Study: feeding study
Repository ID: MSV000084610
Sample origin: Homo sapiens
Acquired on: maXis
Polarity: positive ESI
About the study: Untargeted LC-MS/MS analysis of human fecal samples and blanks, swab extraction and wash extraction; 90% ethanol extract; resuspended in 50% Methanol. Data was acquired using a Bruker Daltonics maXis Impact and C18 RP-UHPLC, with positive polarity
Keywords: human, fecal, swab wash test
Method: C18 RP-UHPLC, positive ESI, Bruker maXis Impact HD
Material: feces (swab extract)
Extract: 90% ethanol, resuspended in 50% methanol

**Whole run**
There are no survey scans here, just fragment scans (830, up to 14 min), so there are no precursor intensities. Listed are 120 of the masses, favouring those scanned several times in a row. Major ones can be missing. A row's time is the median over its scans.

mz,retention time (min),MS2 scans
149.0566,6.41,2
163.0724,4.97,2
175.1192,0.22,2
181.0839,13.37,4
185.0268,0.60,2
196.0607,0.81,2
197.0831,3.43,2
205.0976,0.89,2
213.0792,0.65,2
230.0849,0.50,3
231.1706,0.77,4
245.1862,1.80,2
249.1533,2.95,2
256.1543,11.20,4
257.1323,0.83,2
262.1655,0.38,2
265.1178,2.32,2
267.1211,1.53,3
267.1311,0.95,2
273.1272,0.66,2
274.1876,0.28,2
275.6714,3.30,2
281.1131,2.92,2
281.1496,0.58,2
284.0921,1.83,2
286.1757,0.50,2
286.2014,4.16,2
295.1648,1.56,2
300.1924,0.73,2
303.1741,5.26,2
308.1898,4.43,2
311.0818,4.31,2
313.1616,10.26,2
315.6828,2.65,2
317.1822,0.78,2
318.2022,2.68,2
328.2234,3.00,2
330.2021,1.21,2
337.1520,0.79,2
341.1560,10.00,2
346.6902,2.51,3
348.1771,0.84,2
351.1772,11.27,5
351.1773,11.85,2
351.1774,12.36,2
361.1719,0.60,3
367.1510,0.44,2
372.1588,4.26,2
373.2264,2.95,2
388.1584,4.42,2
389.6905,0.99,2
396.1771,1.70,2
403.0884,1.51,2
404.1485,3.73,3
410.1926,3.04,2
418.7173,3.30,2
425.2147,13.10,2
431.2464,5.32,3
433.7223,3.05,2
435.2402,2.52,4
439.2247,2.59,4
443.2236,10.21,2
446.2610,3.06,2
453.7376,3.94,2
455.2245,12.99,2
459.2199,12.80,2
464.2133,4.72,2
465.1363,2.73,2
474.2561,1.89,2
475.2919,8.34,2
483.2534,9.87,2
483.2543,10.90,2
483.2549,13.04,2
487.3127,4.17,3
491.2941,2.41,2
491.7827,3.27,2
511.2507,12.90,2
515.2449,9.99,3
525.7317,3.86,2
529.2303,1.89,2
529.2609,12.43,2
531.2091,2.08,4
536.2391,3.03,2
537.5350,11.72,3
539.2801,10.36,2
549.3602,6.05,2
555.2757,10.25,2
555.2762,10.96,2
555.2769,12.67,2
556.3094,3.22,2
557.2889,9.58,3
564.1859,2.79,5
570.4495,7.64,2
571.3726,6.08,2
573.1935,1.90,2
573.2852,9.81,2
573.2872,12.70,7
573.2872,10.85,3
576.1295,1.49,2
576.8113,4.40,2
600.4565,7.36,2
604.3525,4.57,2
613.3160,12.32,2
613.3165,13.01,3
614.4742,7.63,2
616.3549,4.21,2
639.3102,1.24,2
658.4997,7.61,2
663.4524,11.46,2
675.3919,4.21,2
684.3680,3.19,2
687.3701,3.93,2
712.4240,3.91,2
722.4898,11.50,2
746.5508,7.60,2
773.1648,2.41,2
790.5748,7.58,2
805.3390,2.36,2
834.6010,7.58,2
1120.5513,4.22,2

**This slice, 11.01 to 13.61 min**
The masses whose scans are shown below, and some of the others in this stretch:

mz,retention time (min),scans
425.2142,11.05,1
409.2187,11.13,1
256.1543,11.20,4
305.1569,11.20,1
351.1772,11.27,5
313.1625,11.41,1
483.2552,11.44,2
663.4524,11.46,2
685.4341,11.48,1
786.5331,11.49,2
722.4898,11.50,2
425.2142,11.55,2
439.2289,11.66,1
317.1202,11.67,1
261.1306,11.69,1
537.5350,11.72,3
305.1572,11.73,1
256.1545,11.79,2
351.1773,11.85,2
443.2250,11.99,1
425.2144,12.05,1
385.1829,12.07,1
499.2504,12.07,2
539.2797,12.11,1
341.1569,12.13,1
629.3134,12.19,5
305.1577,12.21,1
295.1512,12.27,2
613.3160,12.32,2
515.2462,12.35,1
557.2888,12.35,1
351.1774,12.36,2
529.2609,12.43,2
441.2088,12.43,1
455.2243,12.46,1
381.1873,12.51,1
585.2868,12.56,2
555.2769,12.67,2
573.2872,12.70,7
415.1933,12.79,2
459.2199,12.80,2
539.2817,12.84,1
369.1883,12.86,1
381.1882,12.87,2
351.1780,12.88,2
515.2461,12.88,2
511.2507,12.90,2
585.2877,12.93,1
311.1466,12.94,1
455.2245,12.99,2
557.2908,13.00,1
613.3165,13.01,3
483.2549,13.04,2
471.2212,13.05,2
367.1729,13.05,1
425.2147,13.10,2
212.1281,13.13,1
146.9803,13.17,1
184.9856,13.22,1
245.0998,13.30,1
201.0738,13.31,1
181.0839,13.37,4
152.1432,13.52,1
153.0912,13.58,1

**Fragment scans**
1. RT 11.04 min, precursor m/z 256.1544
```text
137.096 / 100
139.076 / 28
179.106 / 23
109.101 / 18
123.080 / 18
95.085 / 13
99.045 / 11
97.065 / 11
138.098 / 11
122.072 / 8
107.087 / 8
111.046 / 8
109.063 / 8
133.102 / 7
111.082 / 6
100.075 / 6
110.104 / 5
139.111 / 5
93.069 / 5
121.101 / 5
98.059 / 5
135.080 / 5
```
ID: Composition C13H22NO4+; not identified further. Estimated probability 0.97.
Fragment ions:
179.106 C11H15O2+ (C2H7NO2 lost)
139.111 C9H15O+ (C4H7NO3 lost)
139.076 C8H11O2+ (C5H11NO2 lost)
137.096 C9H13O+ (C4H9NO3 lost)
135.080 C9H11O+ (C4H11NO3 lost)
133.102 C10H13+ (C3H9NO4 lost)
121.101 C9H13+ (C4H9NO4 lost)
109.101 C8H13+ (C5H9NO4 lost)
100.075 C5H10NO+ (C8H12O3 lost)
99.045 C5H7O2+ (C8H15NO2 lost)
98.059 C5H8NO+ (C8H14O3 lost)
97.065 C6H9O+ (C7H13NO3 lost)
95.085 C7H11+ (C6H11NO4 lost)

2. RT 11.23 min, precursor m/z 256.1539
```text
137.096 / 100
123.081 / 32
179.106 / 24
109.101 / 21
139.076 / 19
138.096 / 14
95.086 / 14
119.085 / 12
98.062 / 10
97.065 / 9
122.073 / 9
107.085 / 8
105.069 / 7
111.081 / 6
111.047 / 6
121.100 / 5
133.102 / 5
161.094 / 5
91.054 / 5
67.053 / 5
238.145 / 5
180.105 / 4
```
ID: Composition C13H22NO4+; not identified further. Estimated probability 0.97.
Fragment ions:
238.145 C13H20NO3+ (H2O lost)
179.106 C11H15O2+ (C2H7NO2 lost)
139.076 C8H11O2+ (C5H11NO2 lost)
137.096 C9H13O+ (C4H9NO3 lost)
133.102 C10H13+ (C3H9NO4 lost)
121.100 C9H13+ (C4H9NO4 lost)
119.085 C9H11+ (C4H11NO4 lost)
111.081 C7H11O+ (C6H11NO3 lost)
109.101 C8H13+ (C5H9NO4 lost)
107.085 C8H11+ (C5H11NO4 lost)
97.065 C6H9O+ (C7H13NO3 lost)
95.086 C7H11+ (C6H11NO4 lost)
91.054 C7H7+ (C6H15NO4 lost)

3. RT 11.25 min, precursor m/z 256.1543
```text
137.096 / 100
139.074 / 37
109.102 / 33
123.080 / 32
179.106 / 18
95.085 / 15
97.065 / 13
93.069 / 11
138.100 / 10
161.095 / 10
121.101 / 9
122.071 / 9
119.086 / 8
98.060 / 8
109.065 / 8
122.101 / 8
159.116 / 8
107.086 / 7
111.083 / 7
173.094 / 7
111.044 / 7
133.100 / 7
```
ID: Composition C13H22NO4+; not identified further. Estimated probability 0.97.
Fragment ions:
179.106 C11H15O2+ (C2H7NO2 lost)
161.095 C11H13O+
159.116 C12H15+
139.074 C8H11O2+ (C5H11NO2 lost)
137.096 C9H13O+ (C4H9NO3 lost)
133.100 C10H13+ (C3H9NO4 lost)
121.101 C9H13+ (C4H9NO4 lost)
119.086 C9H11+ (C4H11NO4 lost)
111.044 C6H7O2+ (C7H15NO2 lost)
109.102 C8H13+ (C5H9NO4 lost)
109.065 C7H9O+ (C6H13NO3 lost)
107.086 C8H11+ (C5H11NO4 lost)
98.060 C5H8NO+ (C8H14O3 lost)
97.065 C6H9O+ (C7H13NO3 lost)
95.085 C7H11+ (C6H11NO4 lost)
93.069 C7H9+ (C6H13NO4 lost)

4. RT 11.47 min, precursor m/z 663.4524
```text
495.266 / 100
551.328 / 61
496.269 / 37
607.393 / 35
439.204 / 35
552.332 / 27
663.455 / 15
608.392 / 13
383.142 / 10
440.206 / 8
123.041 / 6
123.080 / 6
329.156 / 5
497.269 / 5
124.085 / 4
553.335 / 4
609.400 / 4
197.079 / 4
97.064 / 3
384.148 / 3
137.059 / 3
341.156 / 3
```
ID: C42H63O4P, seen as [M+H]+. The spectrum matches Tris(2,4-di-tert-butylphenyl)phosphate, CC(C)(C)c1ccc(OP(=O)(Oc2ccc(C(C)(C)C)cc2C(C)(C)C)Oc2ccc(C(C)(C)C)cc2C(C)(C)C)c(C(C)(C)C)c1 (MSI level 2).
Fragment ions:
663.455 C42H64O4P+ (precursor)
607.393 C38H56O4P+ (C4H8 lost)
551.328 C34H48O4P+ (C8H16 lost)
495.266 C30H40O4P+ (C12H24 lost)
439.204 C26H32O4P+
383.142 C22H24O4P+

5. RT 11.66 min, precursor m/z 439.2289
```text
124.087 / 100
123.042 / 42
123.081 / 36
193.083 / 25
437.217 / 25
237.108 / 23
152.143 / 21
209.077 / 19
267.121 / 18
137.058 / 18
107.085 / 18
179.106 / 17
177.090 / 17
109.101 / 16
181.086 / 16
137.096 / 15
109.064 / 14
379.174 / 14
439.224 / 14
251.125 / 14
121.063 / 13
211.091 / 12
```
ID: Small ions: 152.143 C10H18N+, 109.101 C8H13+, 107.085 C8H11+.

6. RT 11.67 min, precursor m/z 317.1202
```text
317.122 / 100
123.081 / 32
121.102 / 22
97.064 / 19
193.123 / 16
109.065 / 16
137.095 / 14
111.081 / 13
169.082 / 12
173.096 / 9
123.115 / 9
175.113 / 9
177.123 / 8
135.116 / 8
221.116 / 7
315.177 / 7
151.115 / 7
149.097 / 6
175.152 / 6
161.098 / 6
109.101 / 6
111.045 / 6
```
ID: Small ions: 149.097 C10H13O+, 135.116 C10H15+, 121.102 C9H13+, 111.081 C7H11O+, 111.045 C6H7O2+, 109.101 C8H13+.

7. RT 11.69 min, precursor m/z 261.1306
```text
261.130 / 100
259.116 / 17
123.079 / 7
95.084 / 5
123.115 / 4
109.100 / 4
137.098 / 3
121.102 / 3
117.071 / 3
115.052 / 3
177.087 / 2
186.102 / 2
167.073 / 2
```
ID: Small ions: 121.102 C9H13+, 117.071 C9H9+. Ranked ion formulas (unconfirmed): C10H22NaO6+, score 0.12.

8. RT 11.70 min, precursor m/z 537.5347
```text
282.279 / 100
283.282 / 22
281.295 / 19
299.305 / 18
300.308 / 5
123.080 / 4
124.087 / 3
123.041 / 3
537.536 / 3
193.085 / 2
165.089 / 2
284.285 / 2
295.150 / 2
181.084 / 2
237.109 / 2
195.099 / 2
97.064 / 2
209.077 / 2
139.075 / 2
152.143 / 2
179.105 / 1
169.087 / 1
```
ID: [M+H]+ of C34H68N2O2; a weak lead is N-[2-(hexadecanoylamino)ethyl]hexadecanamide, CCCCCCCCCCCCCCCC(=O)NCCNC(=O)CCCCCCCCCCCCCCC or something close to it. Estimated probability 0.66.
Fragment ions:
537.536 C34H69N2O2+ (precursor)
299.305 C18H39N2O+
282.279 C18H36NO+
281.295 C18H37N2+

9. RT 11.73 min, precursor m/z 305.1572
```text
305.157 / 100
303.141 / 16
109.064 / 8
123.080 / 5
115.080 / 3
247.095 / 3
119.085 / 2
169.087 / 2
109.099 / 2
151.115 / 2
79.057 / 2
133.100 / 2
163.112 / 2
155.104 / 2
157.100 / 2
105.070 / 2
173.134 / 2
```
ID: Small ions: 163.112 C11H15O+, 119.085 C9H11+, 105.070 C8H9+. Ranked ion formulas (unconfirmed): C12H26NaO7+, score 0.28.

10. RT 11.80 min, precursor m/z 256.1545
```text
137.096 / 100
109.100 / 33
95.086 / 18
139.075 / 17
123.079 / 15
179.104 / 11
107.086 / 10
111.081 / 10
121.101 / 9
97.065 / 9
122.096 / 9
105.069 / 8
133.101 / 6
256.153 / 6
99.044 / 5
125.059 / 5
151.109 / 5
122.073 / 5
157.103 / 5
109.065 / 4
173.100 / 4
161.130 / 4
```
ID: Composition C13H22NO4+; not identified further. Estimated probability 0.97.
Fragment ions:
256.153 C13H22NO4+ (precursor)
139.075 C8H11O2+ (C5H11NO2 lost)
137.096 C9H13O+ (C4H9NO3 lost)
133.101 C10H13+ (C3H9NO4 lost)
125.059 C7H9O2+ (C6H13NO2 lost)
122.096 C8H12N+ (C5H10O4 lost)
121.101 C9H13+ (C4H9NO4 lost)
111.081 C7H11O+ (C6H11NO3 lost)
109.100 C8H13+ (C5H9NO4 lost)
109.065 C7H9O+ (C6H13NO3 lost)
107.086 C8H11+ (C5H11NO4 lost)
105.069 C8H9+ (C5H13NO4 lost)
99.044 C5H7O2+ (C8H15NO2 lost)
97.065 C6H9O+ (C7H13NO3 lost)
95.086 C7H11+ (C6H11NO4 lost)

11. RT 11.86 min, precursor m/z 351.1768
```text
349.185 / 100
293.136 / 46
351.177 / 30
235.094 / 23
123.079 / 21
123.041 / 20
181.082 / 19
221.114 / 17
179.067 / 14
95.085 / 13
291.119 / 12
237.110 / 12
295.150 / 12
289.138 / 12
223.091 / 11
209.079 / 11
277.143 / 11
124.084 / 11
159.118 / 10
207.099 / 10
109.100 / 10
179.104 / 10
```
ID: Small ions: 95.085 C7H11+.

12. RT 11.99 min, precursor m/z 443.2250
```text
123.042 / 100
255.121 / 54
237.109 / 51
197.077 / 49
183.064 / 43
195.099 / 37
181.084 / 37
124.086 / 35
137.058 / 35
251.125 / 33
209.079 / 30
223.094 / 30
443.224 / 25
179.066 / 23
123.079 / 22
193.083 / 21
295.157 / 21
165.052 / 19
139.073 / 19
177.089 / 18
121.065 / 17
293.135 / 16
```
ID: Best ion formula, uncertain: C20H36NaO9+. A better scan would help confirm this. Estimated probability 0.68.
Fragment ions:
443.224 C20H36NaO9+ (precursor)
293.135 C14H22NaO5+ (C6H14O4 lost)
255.121 C11H20NaO5+ (C9H16O4 lost)
251.125 C12H20NaO4+ (C8H16O5 lost)
237.109 C11H18NaO4+
223.094 C10H16NaO4+
209.079 C9H14NaO4+
197.077 C8H14NaO4+
195.099 C9H16NaO3+
193.083 C9H14NaO3+
183.064 C7H12NaO4+
181.084 C8H14NaO3+
177.089 C9H14NaO2+
165.052 C7H10NaO3+
139.073 C6H12NaO2+
137.058 C6H10NaO2+
123.042 C5H8NaO2+
121.065 C8H9O+

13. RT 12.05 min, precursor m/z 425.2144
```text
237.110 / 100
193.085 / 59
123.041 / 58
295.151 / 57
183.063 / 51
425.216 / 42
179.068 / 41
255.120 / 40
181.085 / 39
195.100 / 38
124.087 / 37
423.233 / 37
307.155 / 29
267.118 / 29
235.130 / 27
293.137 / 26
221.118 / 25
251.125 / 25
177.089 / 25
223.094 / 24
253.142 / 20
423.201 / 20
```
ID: Ion C20H34NaO8+, likely [M+Na]+ of C20H34O8; structure open. A better scan would help confirm this. Estimated probability 0.83.
Fragment ions:
425.216 C20H34NaO8+ (precursor)
307.155 C17H23O5+
295.151 C14H24NaO5+ (C6H10O3 lost)
293.137 C14H22NaO5+ (C6H12O3 lost)
255.120 C11H20NaO5+ (C9H14O3 lost)
251.125 C12H20NaO4+ (C8H14O4 lost)
237.110 C11H18NaO4+ (C9H16O4 lost)
235.130 C12H20NaO3+ (C8H14O5 lost)
223.094 C10H16NaO4+
221.118 C13H17O3+
195.100 C9H16NaO3+
193.085 C11H13O3+
183.063 C7H12NaO4+
179.068 C8H12NaO3+
177.089 C9H14NaO2+
123.041 C5H8NaO2+

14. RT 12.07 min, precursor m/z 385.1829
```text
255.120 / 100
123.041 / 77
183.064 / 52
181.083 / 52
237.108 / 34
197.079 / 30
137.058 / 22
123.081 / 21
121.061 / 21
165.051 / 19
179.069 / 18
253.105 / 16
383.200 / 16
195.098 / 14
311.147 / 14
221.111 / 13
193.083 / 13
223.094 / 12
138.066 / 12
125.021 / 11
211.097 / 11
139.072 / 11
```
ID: Best ion formula, uncertain: C17H30NaO8+. Estimated probability 0.60.
Fragment ions:
255.120 C11H20NaO5+ (C6H10O3 lost)
253.105 C11H18NaO5+ (C6H12O3 lost)
237.108 C11H18NaO4+ (C6H12O4 lost)
223.094 C10H16NaO4+ (C7H14O4 lost)
211.097 C11H15O4+
197.079 C8H14NaO4+ (C9H16O4 lost)
195.098 C9H16NaO3+ (C8H14O5 lost)
193.083 C9H14NaO3+ (C8H16O5 lost)
183.064 C7H12NaO4+
181.083 C8H14NaO3+
179.069 C8H12NaO3+
165.051 C7H10NaO3+
139.072 C6H12NaO2+
137.058 C6H10NaO2+
125.021 C4H6NaO3+
123.041 C5H8NaO2+

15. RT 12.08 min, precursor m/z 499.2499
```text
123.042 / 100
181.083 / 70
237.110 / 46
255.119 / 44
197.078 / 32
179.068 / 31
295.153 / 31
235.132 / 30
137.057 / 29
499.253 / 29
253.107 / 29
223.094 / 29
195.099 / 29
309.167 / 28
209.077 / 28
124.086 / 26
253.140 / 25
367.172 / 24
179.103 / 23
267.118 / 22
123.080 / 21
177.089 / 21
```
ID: Ranked ion formulas (unconfirmed): C23H40NaO10+, score 0.10.

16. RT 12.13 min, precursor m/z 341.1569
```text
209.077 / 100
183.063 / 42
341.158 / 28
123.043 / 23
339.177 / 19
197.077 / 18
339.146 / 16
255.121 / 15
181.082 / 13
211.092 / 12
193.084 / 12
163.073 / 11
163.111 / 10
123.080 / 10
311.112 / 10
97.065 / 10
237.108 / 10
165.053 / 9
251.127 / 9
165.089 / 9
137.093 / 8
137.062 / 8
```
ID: Best ion formula, uncertain: C15H26NaO7+. This spectrum alone may not be enough to confirm it. Estimated probability 0.68.
Fragment ions:
341.158 C15H26NaO7+ (precursor)
311.112 C13H20NaO7+ (C2H6 lost)
255.121 C11H20NaO5+ (C4H6O2 lost)
209.077 C9H14NaO4+ (C6H12O3 lost)
193.084 C9H14NaO3+ (C6H12O4 lost)
183.063 C7H12NaO4+ (C8H14O3 lost)
181.082 C8H14NaO3+ (C7H12O4 lost)
165.089 C8H14NaO2+ (C7H12O5 lost)
165.053 C7H10NaO3+ (C8H16O4 lost)
163.111 C11H15O+
163.073 C8H12NaO2+ (C7H14O5 lost)
137.093 C7H14NaO+
97.065 C6H9O+

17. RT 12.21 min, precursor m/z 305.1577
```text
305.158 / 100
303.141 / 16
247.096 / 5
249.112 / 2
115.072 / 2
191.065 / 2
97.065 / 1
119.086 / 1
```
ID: Small ions: 119.086 C9H11+, 97.065 C6H9O+.

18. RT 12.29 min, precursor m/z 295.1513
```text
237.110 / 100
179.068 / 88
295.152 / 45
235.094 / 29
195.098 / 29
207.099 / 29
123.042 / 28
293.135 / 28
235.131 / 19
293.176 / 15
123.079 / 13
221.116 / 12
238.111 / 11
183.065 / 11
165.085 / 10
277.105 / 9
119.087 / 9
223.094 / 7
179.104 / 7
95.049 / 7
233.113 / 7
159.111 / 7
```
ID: Best ion formula, uncertain: C14H24NaO5+. Estimated probability 0.80.
Fragment ions:
295.152 C14H24NaO5+ (precursor)
237.110 C11H18NaO4+ (C3H6O lost)
235.131 C12H20NaO3+ (C2H4O2 lost)
235.094 C11H16NaO4+ (C3H8O lost)
223.094 C10H16NaO4+ (C4H8O lost)
207.099 C10H16NaO3+ (C4H8O2 lost)
195.098 C9H16NaO3+ (C5H8O2 lost)
183.065 C9H11O4+
179.104 C9H16NaO2+ (C5H8O3 lost)
179.068 C8H12NaO3+ (C6H12O2 lost)
123.042 C5H8NaO2+ (C9H16O3 lost)
119.087 C9H11+
95.049 C6H7O+
Candidates for C14H24O5 [M+Na]+, with the chance of each:
1,2-bis[(4S)-2,2-dimethyl-1,3-dioxolan-4-yl]but-3-en-2-ol, C=CC(O)(CC1COC(C)(C)O1)C1COC(C)(C)O1: 16%
not listed: 84%

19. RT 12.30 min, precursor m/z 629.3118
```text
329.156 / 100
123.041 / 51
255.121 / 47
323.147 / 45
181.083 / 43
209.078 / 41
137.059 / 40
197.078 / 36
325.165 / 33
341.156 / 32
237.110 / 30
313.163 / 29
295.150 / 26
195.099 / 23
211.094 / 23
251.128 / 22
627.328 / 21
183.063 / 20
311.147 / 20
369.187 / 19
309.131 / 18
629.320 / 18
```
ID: Ranked ion formulas (unconfirmed): C29H50NaO13+, score 0.09.

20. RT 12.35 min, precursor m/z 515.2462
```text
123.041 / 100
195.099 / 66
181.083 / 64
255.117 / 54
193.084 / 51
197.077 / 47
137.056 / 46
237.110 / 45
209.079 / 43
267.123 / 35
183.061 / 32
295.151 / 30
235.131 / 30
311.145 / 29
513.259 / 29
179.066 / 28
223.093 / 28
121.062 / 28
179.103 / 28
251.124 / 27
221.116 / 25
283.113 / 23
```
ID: Best ion formula, uncertain: C21H35N6O9+. This spectrum alone may not be enough to confirm it. Estimated probability 0.76.
Fragment ions:
221.116 C13H17O3+
209.079 C7H9N6O2+
197.077 C5H13N2O6+
195.099 C7H11N6O+
193.084 C7H9N6O+
121.062 C6H7N3+•

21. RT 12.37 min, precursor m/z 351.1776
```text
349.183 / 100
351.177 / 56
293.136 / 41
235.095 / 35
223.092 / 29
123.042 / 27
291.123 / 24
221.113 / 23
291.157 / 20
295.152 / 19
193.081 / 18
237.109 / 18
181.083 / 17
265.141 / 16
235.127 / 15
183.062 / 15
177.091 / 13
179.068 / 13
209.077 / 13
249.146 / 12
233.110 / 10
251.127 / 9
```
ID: Ion C17H28NaO6+, likely [M+Na]+ of C17H28O6; structure open. A better scan would help confirm this. Estimated probability 0.80.
Fragment ions:
351.177 C17H28NaO6+ (precursor)
295.152 C14H24NaO5+ (C3H4O lost)
293.136 C14H22NaO5+ (C3H6O lost)
291.157 C15H24NaO4+ (C2H4O2 lost)
265.141 C13H22NaO4+ (C4H6O2 lost)
249.146 C13H22NaO3+ (C4H6O3 lost)
237.109 C11H18NaO4+ (C6H10O2 lost)
235.095 C11H16NaO4+ (C6H12O2 lost)
209.077 C9H14NaO4+ (C8H14O2 lost)
183.062 C7H12NaO4+ (C10H16O2 lost)
181.083 C8H14NaO3+ (C9H14O3 lost)
179.068 C8H12NaO3+ (C9H16O3 lost)
177.091 C11H13O2+
123.042 C5H8NaO2+

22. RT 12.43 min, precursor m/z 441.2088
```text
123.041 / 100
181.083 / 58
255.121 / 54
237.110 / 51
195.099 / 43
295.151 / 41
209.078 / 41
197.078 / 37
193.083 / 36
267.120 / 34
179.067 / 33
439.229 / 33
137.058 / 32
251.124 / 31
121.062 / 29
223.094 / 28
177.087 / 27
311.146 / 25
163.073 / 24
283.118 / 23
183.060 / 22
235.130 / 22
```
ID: Mass differences fit C6H10O4 to 295.151.

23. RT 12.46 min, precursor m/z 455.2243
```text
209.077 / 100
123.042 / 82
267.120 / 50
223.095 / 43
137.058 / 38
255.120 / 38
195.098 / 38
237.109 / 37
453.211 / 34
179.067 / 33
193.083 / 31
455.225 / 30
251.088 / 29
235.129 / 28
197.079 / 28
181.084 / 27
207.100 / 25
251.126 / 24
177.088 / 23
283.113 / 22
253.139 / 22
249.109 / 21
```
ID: Ion C21H36NaO9+, likely [M+Na]+ of C21H36O9; structure open. A better scan would help confirm this. Estimated probability 0.79.
Fragment ions:
455.225 C21H36NaO9+ (precursor)
267.120 C12H20NaO5+ (C9H16O4 lost)
255.120 C11H20NaO5+
251.126 C12H20NaO4+
251.088 C11H16NaO5+
249.109 C12H18NaO4+
237.109 C11H18NaO4+
235.129 C12H20NaO3+
223.095 C10H16NaO4+
209.077 C9H14NaO4+
207.100 C10H16NaO3+
197.079 C8H14NaO4+
195.098 C9H16NaO3+
193.083 C9H14NaO3+
181.084 C8H14NaO3+
179.067 C8H12NaO3+
177.088 C9H14NaO2+
137.058 C6H10NaO2+
123.042 C5H8NaO2+

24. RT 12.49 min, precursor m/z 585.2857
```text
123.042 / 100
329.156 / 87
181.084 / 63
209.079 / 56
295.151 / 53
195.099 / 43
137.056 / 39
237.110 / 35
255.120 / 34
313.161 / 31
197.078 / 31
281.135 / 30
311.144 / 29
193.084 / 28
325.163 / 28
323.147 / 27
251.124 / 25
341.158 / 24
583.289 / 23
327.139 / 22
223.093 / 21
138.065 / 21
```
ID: Ranked ion formulas (unconfirmed): C27H46NaO12+, score 0.09.

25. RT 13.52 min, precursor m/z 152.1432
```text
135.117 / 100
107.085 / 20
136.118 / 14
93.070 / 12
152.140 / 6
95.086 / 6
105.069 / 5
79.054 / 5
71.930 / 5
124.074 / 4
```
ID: Composition C10H18N+; not identified further. Estimated probability 1.00.
Fragment ions:
135.117 C10H15+ (NH3 lost)
107.085 C8H11+ (C2H7N lost)
95.086 C7H11+ (C3H7N lost)
93.070 C7H9+ (C3H9N lost)
79.054 C6H7+ (C4H11N lost)

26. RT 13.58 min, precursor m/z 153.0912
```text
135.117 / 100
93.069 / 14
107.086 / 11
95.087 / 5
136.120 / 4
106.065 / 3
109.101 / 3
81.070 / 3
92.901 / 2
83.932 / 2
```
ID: Composition C9H13O2+; not identified further. Much of the strong signal is not assigned to this ion.

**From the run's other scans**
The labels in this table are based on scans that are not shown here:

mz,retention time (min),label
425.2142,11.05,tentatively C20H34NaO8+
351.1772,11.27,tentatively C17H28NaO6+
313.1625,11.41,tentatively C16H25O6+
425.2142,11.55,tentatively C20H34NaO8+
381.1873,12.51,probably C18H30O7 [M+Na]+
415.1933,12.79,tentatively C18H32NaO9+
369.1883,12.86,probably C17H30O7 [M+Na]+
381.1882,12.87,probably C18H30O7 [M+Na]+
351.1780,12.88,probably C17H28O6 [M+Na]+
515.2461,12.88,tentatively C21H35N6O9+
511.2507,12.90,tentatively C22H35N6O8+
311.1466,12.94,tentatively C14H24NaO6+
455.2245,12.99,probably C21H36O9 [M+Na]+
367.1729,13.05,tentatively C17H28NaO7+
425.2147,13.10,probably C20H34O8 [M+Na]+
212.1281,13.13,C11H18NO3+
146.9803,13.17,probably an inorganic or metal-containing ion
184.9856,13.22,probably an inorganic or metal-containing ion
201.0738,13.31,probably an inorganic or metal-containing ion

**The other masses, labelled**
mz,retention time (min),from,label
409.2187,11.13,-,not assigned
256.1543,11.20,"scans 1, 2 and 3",C13H22NO4+
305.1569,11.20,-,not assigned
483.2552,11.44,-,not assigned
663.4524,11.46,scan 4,"putatively Tris(2,4-di-tert-butylphenyl)phosphate, C42H63O4P [M+H]+, usually a lab contaminant"
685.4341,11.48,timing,"probably [M+Na]+ of the molecule that gives 663.4524 (putatively Tris(2,4-di-tert-butylphenyl)phosphate), usually a lab contaminant"
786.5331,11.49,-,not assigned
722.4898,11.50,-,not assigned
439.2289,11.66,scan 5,not assigned
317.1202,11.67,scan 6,not assigned
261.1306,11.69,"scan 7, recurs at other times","not assigned (perhaps background, or a peak's tail)"
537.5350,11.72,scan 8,"tentatively N-[2-(hexadecanoylamino)ethyl]hexadecanamide or an isomer, C34H68N2O2 [M+H]+, usually a lab contaminant"
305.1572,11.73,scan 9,not assigned
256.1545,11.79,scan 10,C13H22NO4+
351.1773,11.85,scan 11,not assigned
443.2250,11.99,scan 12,tentatively C20H36NaO9+
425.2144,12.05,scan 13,probably C20H34O8 [M+Na]+
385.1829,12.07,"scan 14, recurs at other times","tentatively C17H30NaO8+ (perhaps background, or a peak's tail)"
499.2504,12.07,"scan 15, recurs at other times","not assigned (perhaps background, or a peak's tail)"
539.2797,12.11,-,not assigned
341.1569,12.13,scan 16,tentatively C15H26NaO7+
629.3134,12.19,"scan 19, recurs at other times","not assigned (perhaps background, or a peak's tail)"
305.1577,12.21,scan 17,not assigned
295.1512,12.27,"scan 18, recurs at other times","tentatively C14H24NaO5+ (perhaps background, or a peak's tail)"
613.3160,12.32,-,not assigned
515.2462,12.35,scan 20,tentatively C21H35N6O9+
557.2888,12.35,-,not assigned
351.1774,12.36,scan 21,probably C17H28O6 [M+Na]+
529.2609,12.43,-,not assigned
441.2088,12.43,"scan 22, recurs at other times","not assigned (perhaps background, or a peak's tail)"
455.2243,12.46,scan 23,probably C21H36O9 [M+Na]+
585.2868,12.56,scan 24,not assigned
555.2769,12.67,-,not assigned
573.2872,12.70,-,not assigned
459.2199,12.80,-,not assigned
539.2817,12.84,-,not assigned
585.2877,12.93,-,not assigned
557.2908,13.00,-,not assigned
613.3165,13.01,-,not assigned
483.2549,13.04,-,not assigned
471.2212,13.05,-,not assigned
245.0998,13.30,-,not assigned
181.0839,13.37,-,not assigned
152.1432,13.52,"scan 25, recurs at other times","C10H18N+ (perhaps background, or a peak's tail)"
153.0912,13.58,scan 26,probably C9H13O2+ (the spectrum may be mixed)

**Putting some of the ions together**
- At 11.46 min, 2 masses probably come from one molecule, putatively Tris(2,4-di-tert-butylphenyl)phosphate (C42H63O4P), usually a lab contaminant: 663.4524 [M+H]+ and 685.4341 [M+Na]+.